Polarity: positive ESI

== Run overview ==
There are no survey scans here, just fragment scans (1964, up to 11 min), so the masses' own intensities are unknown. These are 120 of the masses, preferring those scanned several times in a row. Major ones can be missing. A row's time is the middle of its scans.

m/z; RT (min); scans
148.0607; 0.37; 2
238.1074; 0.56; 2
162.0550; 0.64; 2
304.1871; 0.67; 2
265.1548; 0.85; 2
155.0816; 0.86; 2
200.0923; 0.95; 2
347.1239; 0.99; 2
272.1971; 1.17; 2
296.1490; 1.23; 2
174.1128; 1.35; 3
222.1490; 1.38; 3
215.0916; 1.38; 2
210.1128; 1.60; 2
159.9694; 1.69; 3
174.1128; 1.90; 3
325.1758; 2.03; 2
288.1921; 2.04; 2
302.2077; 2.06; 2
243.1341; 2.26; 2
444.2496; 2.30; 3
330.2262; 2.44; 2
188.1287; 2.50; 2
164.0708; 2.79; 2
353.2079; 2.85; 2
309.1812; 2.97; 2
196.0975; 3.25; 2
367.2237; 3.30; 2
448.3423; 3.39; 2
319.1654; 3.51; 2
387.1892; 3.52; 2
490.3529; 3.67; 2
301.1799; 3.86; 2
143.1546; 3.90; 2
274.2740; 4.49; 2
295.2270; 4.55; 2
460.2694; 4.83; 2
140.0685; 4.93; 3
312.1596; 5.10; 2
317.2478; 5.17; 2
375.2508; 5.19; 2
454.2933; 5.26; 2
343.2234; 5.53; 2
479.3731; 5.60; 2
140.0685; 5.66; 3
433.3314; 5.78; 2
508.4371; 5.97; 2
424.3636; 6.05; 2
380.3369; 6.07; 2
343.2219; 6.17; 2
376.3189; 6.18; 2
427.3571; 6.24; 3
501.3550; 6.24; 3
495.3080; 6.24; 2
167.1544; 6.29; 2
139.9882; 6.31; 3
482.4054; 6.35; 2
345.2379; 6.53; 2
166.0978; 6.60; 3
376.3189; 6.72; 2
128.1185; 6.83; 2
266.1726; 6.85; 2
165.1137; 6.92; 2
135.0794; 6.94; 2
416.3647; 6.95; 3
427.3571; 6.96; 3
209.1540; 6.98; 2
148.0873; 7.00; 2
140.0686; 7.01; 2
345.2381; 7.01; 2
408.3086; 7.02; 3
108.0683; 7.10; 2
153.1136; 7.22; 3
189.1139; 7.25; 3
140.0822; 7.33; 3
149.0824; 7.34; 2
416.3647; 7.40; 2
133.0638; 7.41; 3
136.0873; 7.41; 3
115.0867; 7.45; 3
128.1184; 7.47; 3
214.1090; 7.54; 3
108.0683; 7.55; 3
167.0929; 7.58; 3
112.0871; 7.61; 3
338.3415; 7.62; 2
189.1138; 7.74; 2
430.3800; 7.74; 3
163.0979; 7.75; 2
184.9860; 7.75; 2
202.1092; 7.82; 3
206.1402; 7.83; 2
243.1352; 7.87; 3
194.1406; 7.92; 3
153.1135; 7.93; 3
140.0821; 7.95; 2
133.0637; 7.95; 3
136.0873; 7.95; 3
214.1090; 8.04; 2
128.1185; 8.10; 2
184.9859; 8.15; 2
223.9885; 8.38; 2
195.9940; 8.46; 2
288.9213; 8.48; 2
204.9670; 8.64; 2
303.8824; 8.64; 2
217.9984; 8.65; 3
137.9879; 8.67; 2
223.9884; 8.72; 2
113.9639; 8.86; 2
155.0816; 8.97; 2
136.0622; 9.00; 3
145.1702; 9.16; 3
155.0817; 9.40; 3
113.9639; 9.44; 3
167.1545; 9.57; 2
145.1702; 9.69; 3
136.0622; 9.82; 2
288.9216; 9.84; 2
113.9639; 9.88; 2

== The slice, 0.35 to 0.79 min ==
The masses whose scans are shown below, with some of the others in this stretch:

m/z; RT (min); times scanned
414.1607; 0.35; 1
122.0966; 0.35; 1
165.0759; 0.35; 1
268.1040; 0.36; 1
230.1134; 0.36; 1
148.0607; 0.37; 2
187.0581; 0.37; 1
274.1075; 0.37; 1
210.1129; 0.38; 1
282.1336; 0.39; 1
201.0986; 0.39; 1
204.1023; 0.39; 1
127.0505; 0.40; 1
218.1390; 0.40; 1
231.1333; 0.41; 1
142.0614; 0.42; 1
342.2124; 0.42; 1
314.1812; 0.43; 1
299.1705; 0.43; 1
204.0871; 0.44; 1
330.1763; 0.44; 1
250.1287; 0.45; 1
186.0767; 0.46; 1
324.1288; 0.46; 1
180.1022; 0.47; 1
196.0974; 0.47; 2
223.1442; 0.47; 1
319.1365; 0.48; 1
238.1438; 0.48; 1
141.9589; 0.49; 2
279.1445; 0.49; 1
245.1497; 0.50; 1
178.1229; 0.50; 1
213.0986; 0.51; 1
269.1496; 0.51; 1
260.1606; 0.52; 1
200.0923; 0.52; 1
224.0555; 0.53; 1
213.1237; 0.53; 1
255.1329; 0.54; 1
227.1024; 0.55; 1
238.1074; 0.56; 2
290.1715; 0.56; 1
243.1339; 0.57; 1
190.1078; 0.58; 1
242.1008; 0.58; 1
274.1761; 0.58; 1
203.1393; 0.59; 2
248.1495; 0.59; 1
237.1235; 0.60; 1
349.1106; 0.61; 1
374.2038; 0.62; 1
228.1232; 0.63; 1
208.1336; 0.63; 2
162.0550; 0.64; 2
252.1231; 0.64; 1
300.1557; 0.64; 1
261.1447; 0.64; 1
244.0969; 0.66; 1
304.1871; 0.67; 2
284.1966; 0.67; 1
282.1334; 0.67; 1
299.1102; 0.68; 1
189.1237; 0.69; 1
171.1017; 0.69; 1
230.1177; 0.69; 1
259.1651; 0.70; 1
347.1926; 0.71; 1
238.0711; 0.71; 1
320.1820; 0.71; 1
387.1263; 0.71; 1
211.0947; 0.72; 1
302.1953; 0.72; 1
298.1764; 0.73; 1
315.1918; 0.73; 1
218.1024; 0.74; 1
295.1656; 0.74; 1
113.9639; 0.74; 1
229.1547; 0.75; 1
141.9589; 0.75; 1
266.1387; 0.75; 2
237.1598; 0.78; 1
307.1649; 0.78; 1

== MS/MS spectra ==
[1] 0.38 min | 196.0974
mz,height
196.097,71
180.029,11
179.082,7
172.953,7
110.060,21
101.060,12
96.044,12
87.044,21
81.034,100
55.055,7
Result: Fragments: 110.060 C6H8NO+, 96.044 C5H6NO+, 87.044 C4H7O2+, 81.034 C5H5O+. Ion formula C10H14NO3+; adduct and structure open. (p = 0.99).
Structure candidates, most likely first: 1-(furan-2-ylmethyl)pyrrolidine-2-carboxylic acid, O=C(O)C1CCCN1Cc1ccco1 as [M+H]+: 25%; Difurfuryl ether, c1coc(COCc2ccco2)c1 as [M+NH4]+: 7%; something else: 68%

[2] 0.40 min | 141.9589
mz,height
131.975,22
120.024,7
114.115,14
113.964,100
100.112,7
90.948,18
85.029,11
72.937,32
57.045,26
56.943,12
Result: Reads as inorganic or metal-containing ion. (p = 0.80)

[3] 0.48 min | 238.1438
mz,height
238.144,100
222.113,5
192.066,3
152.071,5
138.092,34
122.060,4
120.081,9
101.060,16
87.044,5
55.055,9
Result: Peaks explained: 138.092 C8H12NO+, 101.060 C5H9O2+. Ion C13H20NO3+, likely [M+H]+ of C13H19NO3; structure open. (p = 0.75)

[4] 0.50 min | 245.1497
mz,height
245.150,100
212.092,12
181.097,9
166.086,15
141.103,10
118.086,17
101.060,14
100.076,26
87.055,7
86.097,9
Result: Assigned product ions: 166.086 C9H12NO2+, 118.086 C5H12NO2+, 100.076 C5H10NO+. Ion formula C11H21N2O4+; adduct and structure open. (p = 0.99) Likely class: Carboxylic acids and derivatives.

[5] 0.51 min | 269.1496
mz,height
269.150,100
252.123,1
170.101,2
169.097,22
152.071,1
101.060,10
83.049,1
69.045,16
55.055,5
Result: Tentative composition C13H21N2O4+. (p = 0.69).
Structure candidates for C13H21N2O4 [M]+, most likely first: O=C(O)CCCCn1cc[n+](CCCCC(=O)O)c1 (in silico): 17%; something else: 83%

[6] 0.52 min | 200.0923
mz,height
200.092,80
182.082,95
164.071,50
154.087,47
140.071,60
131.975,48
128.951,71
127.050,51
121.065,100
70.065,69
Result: Assigned product ions: 182.082 C9H12NO3+, 140.071 C7H10NO2+, 121.065 C8H9O+, 70.065 C4H8N+. Ion formula C9H14NO4+; adduct and structure open. (p = 0.92)

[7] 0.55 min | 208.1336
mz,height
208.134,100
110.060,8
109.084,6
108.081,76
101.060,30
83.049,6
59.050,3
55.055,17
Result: Ion formula C12H18NO2+; adduct and structure open. (p = 1.00)

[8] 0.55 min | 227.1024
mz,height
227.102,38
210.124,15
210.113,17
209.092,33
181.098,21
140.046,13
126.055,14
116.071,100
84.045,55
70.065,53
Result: Assigned product ions: 209.092 C10H13N2O3+, 116.071 C5H10NO2+, 84.045 C4H6NO+, 70.065 C4H8N+. Ion C10H15N2O4+, likely [M+H]+ of C10H14N2O4; structure open. (p = 0.93) Likely class: Carboxylic acids and derivatives.

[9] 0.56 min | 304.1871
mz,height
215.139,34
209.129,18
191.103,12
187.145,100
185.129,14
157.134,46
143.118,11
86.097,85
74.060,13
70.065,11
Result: Ion C13H26N3O5+, likely [M+H]+ of C13H25N3O5; structure open. (p = 0.96). Likely class: Polypeptides.
Structure candidates for C13H25N3O5 [M+H]+, most likely first: Ile-Ala-Thr, CCC(C)C(N)C(=O)NC(C)C(=O)NC(C(=O)O)C(C)O: 23%; Leu-Ala-Thr, CC(C)CC(N)C(=O)NC(C)C(=O)NC(C(=O)O)C(C)O: 6%; something else: 71%

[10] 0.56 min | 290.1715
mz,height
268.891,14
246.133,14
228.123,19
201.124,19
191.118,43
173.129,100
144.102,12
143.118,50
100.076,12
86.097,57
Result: Ion C12H24N3O5+, likely [M+H]+ of C12H23N3O5; structure open. (p = 0.98)

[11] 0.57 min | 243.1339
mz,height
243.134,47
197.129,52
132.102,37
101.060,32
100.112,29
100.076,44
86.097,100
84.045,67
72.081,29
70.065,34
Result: Fragment formulas: 197.129 C10H17N2O2+, 132.102 C6H14NO2+, 100.076 C5H10NO+, 86.097 C5H12N+, 84.045 C4H6NO+, 70.065 C4H8N+. Ion formula C11H19N2O4+; adduct and structure open. (p = 1.00)

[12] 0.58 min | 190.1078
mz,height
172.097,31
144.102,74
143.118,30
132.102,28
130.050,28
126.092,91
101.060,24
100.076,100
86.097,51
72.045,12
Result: Ion formula C8H16NO4+; adduct and structure open. (p = 1.00) Likely class: Carboxylic acids and derivatives.

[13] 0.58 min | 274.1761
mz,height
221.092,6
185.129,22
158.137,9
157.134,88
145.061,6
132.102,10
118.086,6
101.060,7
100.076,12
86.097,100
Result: Ion C12H24N3O4+, likely [M+H]+ of C12H23N3O4; structure open. (p = 0.96).
Structure candidates for C12H23N3O4 [M+H]+, most likely first: Ala-Leu-Ala, CC(C)CC(NC(=O)C(C)N)C(=O)NC(C)C(=O)O: 17%; Ala-Ile-Ala, CCC(C)C(NC(=O)C(C)N)C(=O)NC(C)C(=O)O: 10%; Ala-Ala-Ile, CCC(C)C(NC(=O)C(C)NC(=O)C(C)N)C(=O)O: 7%; Leu-Ala-Ala, CC(C)CC(N)C(=O)NC(C)C(=O)NC(C)C(=O)O: 4%; something else: 62%

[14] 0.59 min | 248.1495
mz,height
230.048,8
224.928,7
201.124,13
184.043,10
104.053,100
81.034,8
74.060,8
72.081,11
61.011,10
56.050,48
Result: Ion formula C11H22NO5+; adduct and structure open. This scan alone may not settle the call. Some main peaks are unassigned, so the spectrum may be mixed.

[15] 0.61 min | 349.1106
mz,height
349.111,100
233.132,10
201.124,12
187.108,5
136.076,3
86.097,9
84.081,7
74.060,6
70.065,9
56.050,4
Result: By mass alone: 86.097 C5H12N+, 84.081 C5H10N+, 74.060 C3H8NO+, 70.065 C4H8N+, 56.050 C3H6N+. Possible markers: 86.097 (leucine or isoleucine immonium), 84.081 (lysine or pipecolate immonium), 70.065 (proline immonium).

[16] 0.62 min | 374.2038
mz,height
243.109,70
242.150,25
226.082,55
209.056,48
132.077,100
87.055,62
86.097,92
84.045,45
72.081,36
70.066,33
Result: Ion C15H28N5O6+, likely [M+H]+ of C15H27N5O6; structure open. (p = 0.97). Likely class: Polypeptides.
Structure candidates for C15H27N5O6 [M+H]+, most likely first: Asn-Gln-Ile, CCC(C)C(NC(=O)C(CCC(N)=O)NC(=O)C(N)CC(N)=O)C(=O)O: 9%; Asn-Gln-Leu, CC(C)CC(NC(=O)C(CCC(N)=O)NC(=O)C(N)CC(N)=O)C(=O)O: 7%; something else: 84%

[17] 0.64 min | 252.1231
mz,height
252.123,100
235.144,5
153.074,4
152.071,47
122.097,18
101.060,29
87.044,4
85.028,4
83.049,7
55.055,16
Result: Ion formula C13H18NO4+; adduct and structure open. (p = 1.00)

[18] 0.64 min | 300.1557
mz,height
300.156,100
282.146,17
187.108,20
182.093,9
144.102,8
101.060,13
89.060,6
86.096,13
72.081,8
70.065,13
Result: Precursor loses H2O to 282.146. Tentative composition C13H22N3O5+. This scan alone may not settle the call. (p = 0.73)

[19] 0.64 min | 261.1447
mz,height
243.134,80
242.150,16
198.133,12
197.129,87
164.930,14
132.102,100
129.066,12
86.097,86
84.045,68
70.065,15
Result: Assigned ions: 197.129 C10H17N2O2+, 132.102 C6H14NO2+. Ion C11H21N2O5+, likely [M+H]+ of C11H20N2O5; structure open. (p = 0.96). Likely class: Carboxylic acids and derivatives.
Structure candidates for C11H20N2O5 [M+H]+, most likely first: glutamylisoleucine, CCC(C)C(NC(=O)C(N)CCC(=O)O)C(=O)O: 43%; Glu-Leu, CC(C)CC(NC(=O)C(N)CCC(=O)O)C(=O)O: 3%; gamma-Glu-Ile, CCC(C)C(NC(=O)CCC(N)C(=O)O)C(=O)O: 3%; something else: 51%

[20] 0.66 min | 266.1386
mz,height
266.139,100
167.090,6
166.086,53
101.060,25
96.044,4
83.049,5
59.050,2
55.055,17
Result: Tentative composition C14H20NO4+. (p = 0.83)

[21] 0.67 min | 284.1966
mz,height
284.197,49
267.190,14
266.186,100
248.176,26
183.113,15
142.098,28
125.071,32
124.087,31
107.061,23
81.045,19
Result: Ion C14H26N3O3+, likely [M+H]+ of C14H25N3O3; structure open. (p = 0.90).
Structure candidates for C14H25N3O3 [M+H]+, most likely first: CCCCCC(O)CC(=O)NC(CO)Cc1cnc[nH]1 (in silico): 6%; O=C(CCCCCCCO)NC(CO)Cc1cnc[nH]1 (in silico): 3%; CCC(O)CCCCC(=O)NC(CO)Cc1cnc[nH]1 (in silico): 3%; something else: 88%

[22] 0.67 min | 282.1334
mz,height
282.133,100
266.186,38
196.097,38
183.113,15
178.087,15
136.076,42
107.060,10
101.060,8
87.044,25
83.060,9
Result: Precursor loses C6H10O4 to 136.076. Ion C14H20NO5+, likely [M+H]+ of C14H19NO5; structure open. (p = 0.84) Likely class: Carboxylic acids and derivatives. This scan alone may not settle the call.

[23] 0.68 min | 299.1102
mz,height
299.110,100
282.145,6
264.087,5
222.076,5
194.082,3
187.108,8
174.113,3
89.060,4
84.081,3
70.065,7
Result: By mass alone: 89.060 C4H9O2+, 84.081 C5H10N+, 70.065 C4H8N+. Possible markers: 89.060 (polyethylene glycol unit), 84.081 (lysine or pipecolate immonium), 70.065 (proline immonium).

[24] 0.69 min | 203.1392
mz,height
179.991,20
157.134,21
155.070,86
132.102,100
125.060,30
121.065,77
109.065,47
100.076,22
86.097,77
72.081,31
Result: Precursor loses CH2O2 to 157.134. Ion C9H19N2O3+, likely [M+H]+ of C9H18N2O3; structure open. This scan alone may not settle the call. (p = 0.75).
Structure candidates for C9H18N2O3 [M+H]+, most likely first: Ala-Ile, CCC(C)C(NC(=O)C(C)N)C(=O)O: 9%; 2-(3-aminopropanoylamino)-3-methylpentanoic acid, CCC(C)C(NC(=O)CCN)C(=O)O: 6%; something else: 85%

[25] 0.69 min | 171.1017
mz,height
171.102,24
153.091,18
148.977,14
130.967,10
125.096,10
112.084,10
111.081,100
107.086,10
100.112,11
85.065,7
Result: Ion C9H15O3+, likely [M+H]+ of C9H14O3; structure open. (p = 0.95)

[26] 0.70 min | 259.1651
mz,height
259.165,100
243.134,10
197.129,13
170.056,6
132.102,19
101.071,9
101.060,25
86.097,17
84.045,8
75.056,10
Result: Ion formula C12H23N2O4+; adduct and structure open. (p = 0.93) Likely class: Carboxylic acids and derivatives.

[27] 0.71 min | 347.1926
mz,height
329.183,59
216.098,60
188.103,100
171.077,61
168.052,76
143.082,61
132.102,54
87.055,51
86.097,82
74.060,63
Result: Fragment formulas: 188.103 C7H14N3O3+, 86.097 C5H12N+. Ion C14H27N4O6+, likely [M+H]+ of C14H26N4O6; structure open. (p = 0.94).
Structure candidates for C14H26N4O6 [M+H]+, most likely first: Asn-Thr-Leu, CC(C)CC(NC(=O)C(NC(=O)C(N)CC(N)=O)C(C)O)C(=O)O: 12%; Asn-Thr-Ile, CCC(C)C(NC(=O)C(NC(=O)C(N)CC(N)=O)C(C)O)C(=O)O: 6%; something else: 82%

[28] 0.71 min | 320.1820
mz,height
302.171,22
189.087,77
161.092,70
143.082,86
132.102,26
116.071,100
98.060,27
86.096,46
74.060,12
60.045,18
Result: Ion C13H26N3O6+, likely [M+H]+ of C13H25N3O6; structure open. (p = 0.96). Likely class: Carboxylic acids and derivatives.
Structure candidates for C13H25N3O6 [M+H]+, most likely first: Ser-Thr-Ile, CCC(C)C(NC(=O)C(NC(=O)C(N)CO)C(C)O)C(=O)O: 10%; Ser-Thr-Leu, CC(C)CC(NC(=O)C(NC(=O)C(N)CO)C(C)O)C(=O)O: 10%; something else: 80%

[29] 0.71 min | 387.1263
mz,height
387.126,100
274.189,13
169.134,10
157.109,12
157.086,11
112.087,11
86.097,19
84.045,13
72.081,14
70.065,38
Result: By mass alone: 157.109 C6H13N4O+, 86.097 C5H12N+, 84.045 C4H6NO+, 72.081 C4H10N+, 70.065 C4H8N+. Possible markers: 86.097 (leucine or isoleucine immonium), 84.045 (glutamate or glutamine fragment), 70.065 (proline immonium). Tentative formulas, best first: C13H19N6O8+ 0.10.

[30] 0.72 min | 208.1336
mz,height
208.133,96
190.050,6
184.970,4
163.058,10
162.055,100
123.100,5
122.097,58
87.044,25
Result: Tentative composition C12H18NO2+. This scan alone may not settle the call.

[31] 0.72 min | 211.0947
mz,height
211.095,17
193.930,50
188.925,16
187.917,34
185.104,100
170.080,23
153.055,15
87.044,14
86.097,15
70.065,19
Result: By mass alone: 153.055 C8H9O3+, 87.044 C4H7O2+, 70.065 C4H8N+. Possible markers: 70.065 (proline immonium).

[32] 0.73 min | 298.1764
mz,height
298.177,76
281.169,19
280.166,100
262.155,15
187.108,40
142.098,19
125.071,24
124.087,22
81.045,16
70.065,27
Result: Ion C14H24N3O4+, likely [M+H]+ of C14H23N3O4; structure open. (p = 0.90). Likely class: Fatty Acyls.
Structure candidates for C14H23N3O4 [M+H]+, most likely first: O=C(O)CCCCCCC(=O)NC(CO)Cc1cnc[nH]1 (in silico): 20%; something else: 80%

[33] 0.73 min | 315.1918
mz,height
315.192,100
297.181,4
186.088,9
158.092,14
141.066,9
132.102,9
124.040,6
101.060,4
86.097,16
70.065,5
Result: Precursor loses H2O to 297.181. Tentative composition C15H27N2O5+. This ion alone may not settle the call. (p = 0.55)

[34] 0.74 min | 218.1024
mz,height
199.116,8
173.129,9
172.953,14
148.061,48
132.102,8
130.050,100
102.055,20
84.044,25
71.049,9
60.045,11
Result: Ion C9H16NO5+, likely [M+H]+ of C9H15NO5; structure open. (p = 0.91). Likely class: Carboxylic acids and derivatives.
Structure candidates for C9H15NO5 [M+H]+, most likely first: 2-(butanoylamino)pentanedioic acid, CCCC(=O)NC(CCC(=O)O)C(=O)O: 40%; something else: 60%

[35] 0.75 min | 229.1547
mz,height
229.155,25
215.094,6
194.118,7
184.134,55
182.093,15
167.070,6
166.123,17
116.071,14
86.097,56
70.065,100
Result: Assigned ions: 194.118 C11H16NO2+, 184.134 C10H18NO2+, 166.123 C10H16NO+, 116.071 C5H10NO2+, 86.097 C5H12N+, 70.065 C4H8N+. Ion C11H21N2O3+, likely [M+H]+ of C11H20N2O3; structure open. (p = 0.85) Likely class: Carboxylic acids and derivatives.

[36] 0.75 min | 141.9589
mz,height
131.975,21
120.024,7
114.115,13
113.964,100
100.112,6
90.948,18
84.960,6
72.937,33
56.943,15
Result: Reads as inorganic or metal-containing ion. (p = 0.80)

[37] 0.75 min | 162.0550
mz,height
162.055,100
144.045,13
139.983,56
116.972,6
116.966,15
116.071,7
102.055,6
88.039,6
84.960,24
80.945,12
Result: Precursor loses H2O to 144.045. Tentative composition C9H8NO2+.

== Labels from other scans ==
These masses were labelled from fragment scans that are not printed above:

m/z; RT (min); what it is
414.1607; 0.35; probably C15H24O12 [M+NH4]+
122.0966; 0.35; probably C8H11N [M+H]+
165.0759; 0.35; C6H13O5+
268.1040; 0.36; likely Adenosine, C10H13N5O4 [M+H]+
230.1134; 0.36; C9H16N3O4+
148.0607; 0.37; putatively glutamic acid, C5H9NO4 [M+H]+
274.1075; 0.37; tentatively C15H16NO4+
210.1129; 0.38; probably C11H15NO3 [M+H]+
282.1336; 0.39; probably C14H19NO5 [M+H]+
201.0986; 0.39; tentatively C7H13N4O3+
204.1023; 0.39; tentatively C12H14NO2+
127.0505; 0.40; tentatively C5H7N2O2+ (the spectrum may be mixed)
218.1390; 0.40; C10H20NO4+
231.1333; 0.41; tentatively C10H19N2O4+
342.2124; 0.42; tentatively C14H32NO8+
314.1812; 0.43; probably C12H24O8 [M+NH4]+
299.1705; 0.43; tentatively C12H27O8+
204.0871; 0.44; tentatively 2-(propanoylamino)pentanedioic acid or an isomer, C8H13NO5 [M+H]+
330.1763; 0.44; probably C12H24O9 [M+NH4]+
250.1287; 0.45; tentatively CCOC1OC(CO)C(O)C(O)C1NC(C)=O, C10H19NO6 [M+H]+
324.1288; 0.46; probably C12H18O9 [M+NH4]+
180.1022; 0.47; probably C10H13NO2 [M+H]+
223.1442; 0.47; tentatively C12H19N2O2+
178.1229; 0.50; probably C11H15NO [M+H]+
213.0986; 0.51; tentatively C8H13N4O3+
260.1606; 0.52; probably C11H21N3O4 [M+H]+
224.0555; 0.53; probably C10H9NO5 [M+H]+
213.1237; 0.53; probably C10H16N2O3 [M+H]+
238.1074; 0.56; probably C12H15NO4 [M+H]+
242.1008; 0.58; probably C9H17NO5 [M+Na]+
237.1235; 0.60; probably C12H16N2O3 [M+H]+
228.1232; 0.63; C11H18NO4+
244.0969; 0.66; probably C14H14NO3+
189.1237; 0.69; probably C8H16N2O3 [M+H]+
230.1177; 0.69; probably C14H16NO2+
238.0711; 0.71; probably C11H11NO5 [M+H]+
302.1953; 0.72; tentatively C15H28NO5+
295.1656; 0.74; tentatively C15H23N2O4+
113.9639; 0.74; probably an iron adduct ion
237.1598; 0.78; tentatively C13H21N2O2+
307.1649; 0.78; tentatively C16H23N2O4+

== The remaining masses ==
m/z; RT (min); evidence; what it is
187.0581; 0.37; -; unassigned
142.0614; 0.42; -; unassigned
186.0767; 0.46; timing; probably [M+H-H2O]+ of the molecule that gives 204.0871 (tentatively 2-(propanoylamino)pentanedioic acid or an isomer)
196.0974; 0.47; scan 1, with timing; probably [M+H-NH3]+ of the molecule that gives 213.1237 (C10H16N2O3)
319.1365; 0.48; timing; probably [M+Na]+ of the molecule that gives 314.1812 (C12H24O8)
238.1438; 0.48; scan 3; probably C13H19NO3 [M+H]+
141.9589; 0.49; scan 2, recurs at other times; probably an inorganic or metal-containing ion (perhaps background, or a peak's tail)
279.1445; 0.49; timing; probably [M+H-H2O]+ of the molecule that gives 314.1812 (C12H24O8)
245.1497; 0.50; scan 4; C11H21N2O4+
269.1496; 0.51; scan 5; tentatively C13H21N2O4+
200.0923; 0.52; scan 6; C9H14NO4+
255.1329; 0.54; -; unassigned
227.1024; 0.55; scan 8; probably C10H14N2O4 [M+H]+
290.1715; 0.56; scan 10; probably C12H23N3O5 [M+H]+
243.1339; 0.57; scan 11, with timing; probably [M+H-H2O]+ of the molecule that gives 261.1447 (C11H20N2O5)
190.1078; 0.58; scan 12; C8H16NO4+
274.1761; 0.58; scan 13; probably C12H23N3O4 [M+H]+
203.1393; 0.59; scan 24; probably C9H18N2O3 [M+H]+
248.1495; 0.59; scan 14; probably C11H22NO5+ (the spectrum may be mixed)
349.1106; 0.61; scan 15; unassigned
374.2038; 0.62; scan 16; probably C15H27N5O6 [M+H]+
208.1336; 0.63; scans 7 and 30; C12H18NO2+
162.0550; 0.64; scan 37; tentatively C9H8NO2+
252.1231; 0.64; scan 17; C13H18NO4+
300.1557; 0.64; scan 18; tentatively C13H22N3O5+
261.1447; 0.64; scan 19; probably C11H20N2O5 [M+H]+
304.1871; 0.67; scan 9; probably C13H25N3O5 [M+H]+
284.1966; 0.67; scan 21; probably C14H25N3O3 [M+H]+
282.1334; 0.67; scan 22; probably C14H19NO5 [M+H]+
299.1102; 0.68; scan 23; unassigned
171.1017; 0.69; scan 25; probably C9H14O3 [M+H]+
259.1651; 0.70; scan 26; C12H23N2O4+
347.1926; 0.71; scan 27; probably C14H26N4O6 [M+H]+
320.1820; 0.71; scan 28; probably C13H25N3O6 [M+H]+
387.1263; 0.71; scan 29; unassigned
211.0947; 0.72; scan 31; unassigned
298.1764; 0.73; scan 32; probably C14H23N3O4 [M+H]+
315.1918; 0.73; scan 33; tentatively C15H27N2O5+
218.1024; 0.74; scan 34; probably C9H15NO5 [M+H]+
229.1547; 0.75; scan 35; probably C11H20N2O3 [M+H]+
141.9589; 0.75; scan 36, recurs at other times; probably an inorganic or metal-containing ion (perhaps background, or a peak's tail)
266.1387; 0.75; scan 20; tentatively C14H20NO4+

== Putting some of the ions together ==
- At 0.43 min, 3 masses probably come from one molecule, C12H24O8: 314.1812 [M+NH4]+, 319.1365 [M+Na]+ and 279.1445 [M+H-H2O]+.
- At 0.44 min, 2 masses probably come from one molecule, tentatively 2-(propanoylamino)pentanedioic acid or an isomer (C8H13NO5): 204.0871 [M+H]+ and 186.0767 [M+H-H2O]+.
- At 0.53 min, 2 masses probably come from one molecule, C10H16N2O3: 213.1237 [M+H]+ and 196.0974 [M+H-NH3]+.
- At 0.64 min, 2 masses probably come from one molecule, C11H20N2O5: 261.1447 [M+H]+ and 243.1339 [M+H-H2O]+.